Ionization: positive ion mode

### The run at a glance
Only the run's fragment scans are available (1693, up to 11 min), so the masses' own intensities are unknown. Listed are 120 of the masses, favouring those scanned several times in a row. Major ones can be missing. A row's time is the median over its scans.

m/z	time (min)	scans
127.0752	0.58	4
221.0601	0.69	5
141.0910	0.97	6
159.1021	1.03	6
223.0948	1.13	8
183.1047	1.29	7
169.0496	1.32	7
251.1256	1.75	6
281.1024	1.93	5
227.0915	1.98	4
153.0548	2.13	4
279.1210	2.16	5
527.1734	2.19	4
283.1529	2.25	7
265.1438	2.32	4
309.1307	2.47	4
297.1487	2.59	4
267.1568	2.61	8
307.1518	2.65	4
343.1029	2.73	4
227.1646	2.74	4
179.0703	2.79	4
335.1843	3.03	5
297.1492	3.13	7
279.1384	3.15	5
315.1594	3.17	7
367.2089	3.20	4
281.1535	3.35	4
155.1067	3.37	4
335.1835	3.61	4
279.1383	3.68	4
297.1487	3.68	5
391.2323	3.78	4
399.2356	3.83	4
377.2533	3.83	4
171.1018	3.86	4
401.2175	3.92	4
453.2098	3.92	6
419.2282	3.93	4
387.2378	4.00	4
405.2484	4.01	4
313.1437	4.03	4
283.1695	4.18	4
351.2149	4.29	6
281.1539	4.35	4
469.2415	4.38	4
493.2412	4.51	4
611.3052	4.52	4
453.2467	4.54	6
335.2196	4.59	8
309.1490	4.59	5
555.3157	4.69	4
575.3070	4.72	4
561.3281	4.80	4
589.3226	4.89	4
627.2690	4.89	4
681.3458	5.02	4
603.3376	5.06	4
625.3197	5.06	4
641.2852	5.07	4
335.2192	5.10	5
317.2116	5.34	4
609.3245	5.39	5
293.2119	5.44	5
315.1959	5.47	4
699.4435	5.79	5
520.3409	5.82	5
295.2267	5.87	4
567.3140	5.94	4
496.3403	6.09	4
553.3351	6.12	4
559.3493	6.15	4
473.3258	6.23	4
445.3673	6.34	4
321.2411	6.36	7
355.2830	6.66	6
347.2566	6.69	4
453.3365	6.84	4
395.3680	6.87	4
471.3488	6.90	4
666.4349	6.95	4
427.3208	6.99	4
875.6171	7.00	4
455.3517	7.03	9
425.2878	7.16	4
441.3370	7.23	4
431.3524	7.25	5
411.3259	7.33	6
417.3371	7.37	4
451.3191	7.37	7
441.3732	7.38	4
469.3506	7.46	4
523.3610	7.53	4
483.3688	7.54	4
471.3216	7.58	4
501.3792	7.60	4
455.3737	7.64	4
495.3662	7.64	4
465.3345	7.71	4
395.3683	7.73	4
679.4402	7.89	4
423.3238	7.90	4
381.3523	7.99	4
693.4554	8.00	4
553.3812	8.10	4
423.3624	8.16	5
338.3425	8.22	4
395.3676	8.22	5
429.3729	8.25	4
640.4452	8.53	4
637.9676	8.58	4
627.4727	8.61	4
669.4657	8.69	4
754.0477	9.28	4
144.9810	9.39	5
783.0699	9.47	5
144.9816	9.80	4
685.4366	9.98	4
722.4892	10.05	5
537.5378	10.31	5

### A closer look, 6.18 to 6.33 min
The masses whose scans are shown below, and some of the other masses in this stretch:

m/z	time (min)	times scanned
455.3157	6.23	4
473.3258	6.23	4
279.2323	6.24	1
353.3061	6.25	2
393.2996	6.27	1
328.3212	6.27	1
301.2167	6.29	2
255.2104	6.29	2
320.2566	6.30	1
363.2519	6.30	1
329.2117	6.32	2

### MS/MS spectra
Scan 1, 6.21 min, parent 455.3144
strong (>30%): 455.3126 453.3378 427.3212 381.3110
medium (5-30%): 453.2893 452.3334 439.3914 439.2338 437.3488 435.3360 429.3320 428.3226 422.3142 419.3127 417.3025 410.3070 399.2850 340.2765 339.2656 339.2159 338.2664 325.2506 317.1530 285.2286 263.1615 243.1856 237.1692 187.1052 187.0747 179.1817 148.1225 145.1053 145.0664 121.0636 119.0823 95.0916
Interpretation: Ion formula C29H43O4+; adduct and structure open. This scan alone may not settle the call. Much of the strong signal is not assigned to this ion.

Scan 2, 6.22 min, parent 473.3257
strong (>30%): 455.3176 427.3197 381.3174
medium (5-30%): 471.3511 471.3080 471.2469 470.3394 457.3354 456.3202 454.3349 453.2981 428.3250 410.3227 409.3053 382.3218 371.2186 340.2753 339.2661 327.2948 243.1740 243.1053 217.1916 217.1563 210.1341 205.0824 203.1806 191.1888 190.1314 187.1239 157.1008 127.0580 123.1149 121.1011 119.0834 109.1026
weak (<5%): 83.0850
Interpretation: Likely formula C29H44O5 ([M+H]+, ion C29H45O5+).

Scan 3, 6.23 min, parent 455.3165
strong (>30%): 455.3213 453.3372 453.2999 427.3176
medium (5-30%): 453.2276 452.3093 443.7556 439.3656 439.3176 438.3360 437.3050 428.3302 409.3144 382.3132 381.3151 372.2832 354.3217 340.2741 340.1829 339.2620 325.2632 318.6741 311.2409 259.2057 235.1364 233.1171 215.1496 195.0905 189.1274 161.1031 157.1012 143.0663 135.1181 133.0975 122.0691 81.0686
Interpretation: Appears at about the same time as scan 2, and the two masses fit one molecule, C29H44O5, as [M+H]+ there and [M+H-H2O]+ here. From this scan alone: Losses from the precursor: H2O to 437.3050, C2H2O3 to 381.3151. By mass alone: 157.1012 C12H13+.

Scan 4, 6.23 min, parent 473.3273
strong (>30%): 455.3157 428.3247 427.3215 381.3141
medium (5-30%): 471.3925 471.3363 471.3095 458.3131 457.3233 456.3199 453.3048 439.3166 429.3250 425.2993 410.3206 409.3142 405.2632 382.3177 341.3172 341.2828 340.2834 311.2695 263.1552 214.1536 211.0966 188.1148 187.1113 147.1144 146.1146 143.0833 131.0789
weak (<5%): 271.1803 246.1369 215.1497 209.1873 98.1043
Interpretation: Tentative composition C29H45O5+.
Peak formulas, by exact mass: 455.3157 C29H43O4+ (loss of H2O) | 427.3215 C28H43O3+ (loss of CH2O2) | 405.2632 C24H37O5+ (loss of C5H8) | 381.3141 C27H41O+ (loss of C2H4O4) | 341.2828 C24H37O+ | 211.0966 C11H15O4+ | 187.1113 C13H15O+

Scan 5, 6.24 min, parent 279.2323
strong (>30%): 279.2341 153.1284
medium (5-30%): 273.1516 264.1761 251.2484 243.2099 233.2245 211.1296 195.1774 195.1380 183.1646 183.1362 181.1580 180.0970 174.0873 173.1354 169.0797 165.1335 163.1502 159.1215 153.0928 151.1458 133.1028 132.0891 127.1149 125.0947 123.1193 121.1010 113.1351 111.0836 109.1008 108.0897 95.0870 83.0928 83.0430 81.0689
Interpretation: Losses from the precursor: 2 H2O to 243.2099. By mass alone: 121.1010 C9H13+, 109.1008 C8H13+.

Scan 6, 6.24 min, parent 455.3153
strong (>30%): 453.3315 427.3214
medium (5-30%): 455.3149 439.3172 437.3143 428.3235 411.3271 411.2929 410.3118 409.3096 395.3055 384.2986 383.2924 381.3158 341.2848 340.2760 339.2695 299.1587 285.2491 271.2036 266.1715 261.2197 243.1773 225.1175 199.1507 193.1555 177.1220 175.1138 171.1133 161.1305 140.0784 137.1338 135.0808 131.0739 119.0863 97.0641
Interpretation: Comes out with scan 2, and the two masses fit one molecule, C29H44O5, as [M+H]+ there and [M+H-H2O]+ here. So this ion is probably C29H43O4+.
Peak formulas, by exact mass: 455.3149 C29H43O4+ (precursor) | 427.3214 C28H43O3+ (loss of CO) | 409.3096 C28H41O2+ (loss of CH2O2) | 383.2924 C26H39O2+ (loss of C3H4O2) | 381.3158 C27H41O+ (loss of C2H2O3) | 341.2848 C24H37O+ | 340.2760 C24H36O+• | 261.2197 C18H29O+ | 135.0808 C9H11O+ | 119.0863 C9H11+ | 97.0641 C6H9O+

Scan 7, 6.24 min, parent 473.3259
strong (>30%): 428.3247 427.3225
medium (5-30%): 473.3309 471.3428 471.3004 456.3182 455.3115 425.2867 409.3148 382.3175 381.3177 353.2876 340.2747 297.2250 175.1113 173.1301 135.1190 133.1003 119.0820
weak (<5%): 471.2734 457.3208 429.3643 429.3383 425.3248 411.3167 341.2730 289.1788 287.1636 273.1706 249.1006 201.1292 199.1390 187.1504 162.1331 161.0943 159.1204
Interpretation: Ion formula C29H45O5+; adduct and structure open.

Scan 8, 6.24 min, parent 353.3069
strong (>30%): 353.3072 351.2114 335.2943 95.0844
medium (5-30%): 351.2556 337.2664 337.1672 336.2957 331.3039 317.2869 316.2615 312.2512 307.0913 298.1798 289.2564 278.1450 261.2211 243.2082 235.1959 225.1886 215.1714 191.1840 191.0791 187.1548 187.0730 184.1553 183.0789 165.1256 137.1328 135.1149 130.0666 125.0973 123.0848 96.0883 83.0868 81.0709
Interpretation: Tentative composition C22H41O3+. This scan alone may not settle the call.

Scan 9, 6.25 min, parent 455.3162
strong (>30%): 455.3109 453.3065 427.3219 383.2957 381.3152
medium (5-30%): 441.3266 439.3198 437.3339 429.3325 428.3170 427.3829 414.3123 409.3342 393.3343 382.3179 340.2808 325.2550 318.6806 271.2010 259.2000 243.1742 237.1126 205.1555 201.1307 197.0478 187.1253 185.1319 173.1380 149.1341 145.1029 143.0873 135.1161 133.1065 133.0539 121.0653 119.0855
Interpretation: Comes out with scan 2, and the two masses fit one molecule, C29H44O5, as [M+H]+ there and [M+H-H2O]+ here. Going by this scan only: Losses from the precursor: CO to 427.3219, C2H2O3 to 381.3152. By mass alone: 135.1161 C10H15+, 121.0653 C8H9O+, 119.0855 C9H11+.

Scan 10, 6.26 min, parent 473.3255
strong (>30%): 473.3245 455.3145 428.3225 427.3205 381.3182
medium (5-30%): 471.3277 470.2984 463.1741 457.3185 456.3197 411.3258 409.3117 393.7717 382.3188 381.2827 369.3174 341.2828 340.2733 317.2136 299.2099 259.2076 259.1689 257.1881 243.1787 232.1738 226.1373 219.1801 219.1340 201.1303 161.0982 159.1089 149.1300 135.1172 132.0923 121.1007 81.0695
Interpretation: Likely formula C29H44O5 ([M+H]+, ion C29H45O5+).

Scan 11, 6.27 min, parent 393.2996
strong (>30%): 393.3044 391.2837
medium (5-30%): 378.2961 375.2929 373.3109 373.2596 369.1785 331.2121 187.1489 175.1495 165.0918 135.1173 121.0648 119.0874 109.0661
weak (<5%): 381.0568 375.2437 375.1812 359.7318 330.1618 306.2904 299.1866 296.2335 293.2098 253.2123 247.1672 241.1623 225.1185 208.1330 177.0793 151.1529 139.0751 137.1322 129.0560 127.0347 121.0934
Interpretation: By mass alone: 137.1322 C10H17+, 135.1173 C10H15+, 121.0648 C8H9O+. Tentative formulas, best first: C24H41O4+ 0.49.

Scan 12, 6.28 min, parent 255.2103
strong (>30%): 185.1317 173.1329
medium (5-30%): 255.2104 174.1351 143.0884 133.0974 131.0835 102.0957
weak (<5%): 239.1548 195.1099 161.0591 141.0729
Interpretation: Ion formula C19H27+; adduct and structure open. Possibly formed in the source.
Peak formulas, by exact mass: 255.2104 C19H27+ (precursor) | 185.1317 C14H17+ (loss of C5H10) | 173.1329 C13H17+ (loss of C6H10)

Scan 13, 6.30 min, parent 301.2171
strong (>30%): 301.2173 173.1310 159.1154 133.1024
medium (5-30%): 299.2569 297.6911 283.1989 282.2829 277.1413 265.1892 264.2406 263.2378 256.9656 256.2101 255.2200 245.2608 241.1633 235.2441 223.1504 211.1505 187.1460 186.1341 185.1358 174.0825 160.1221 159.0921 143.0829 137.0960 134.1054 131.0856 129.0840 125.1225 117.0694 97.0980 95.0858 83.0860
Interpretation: Tentative composition C20H29O2+.

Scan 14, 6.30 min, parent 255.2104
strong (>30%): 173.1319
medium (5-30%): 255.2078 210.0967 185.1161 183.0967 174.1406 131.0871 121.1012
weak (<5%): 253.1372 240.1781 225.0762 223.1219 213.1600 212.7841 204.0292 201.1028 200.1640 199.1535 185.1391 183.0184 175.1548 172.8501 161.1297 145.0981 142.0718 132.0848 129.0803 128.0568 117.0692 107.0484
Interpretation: Tentative composition C19H27+.
Peak formulas, by exact mass: 255.2078 C19H27+ (precursor) | 174.1406 C13H18+• | 173.1319 C13H17+ (loss of C6H10) | 121.1012 C9H13+

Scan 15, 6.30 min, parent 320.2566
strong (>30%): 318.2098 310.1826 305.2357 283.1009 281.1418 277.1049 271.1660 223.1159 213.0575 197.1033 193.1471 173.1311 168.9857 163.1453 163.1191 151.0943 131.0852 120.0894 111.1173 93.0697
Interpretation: Tentative composition C20H34NO2+. This scan alone may not settle the call.

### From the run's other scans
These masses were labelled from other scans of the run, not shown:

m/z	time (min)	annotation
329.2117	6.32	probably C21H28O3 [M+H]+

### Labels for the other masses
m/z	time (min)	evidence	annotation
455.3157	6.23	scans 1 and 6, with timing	probably [M+H-H2O]+ of the molecule that gives 473.3258 (C29H44O5)
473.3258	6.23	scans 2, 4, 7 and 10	probably C29H44O5 [M+H]+
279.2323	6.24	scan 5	not assigned
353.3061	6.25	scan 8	tentatively C22H41O3+
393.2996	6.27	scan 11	not assigned
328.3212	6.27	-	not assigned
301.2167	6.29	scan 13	tentatively C20H29O2+
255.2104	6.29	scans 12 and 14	probably C19H27+
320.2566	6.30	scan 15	tentatively C20H34NO2+
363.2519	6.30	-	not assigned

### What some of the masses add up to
- At 6.23 min, 2 masses probably come from one molecule, C29H44O5: 473.3258 [M+H]+ and 455.3157 [M+H-H2O]+.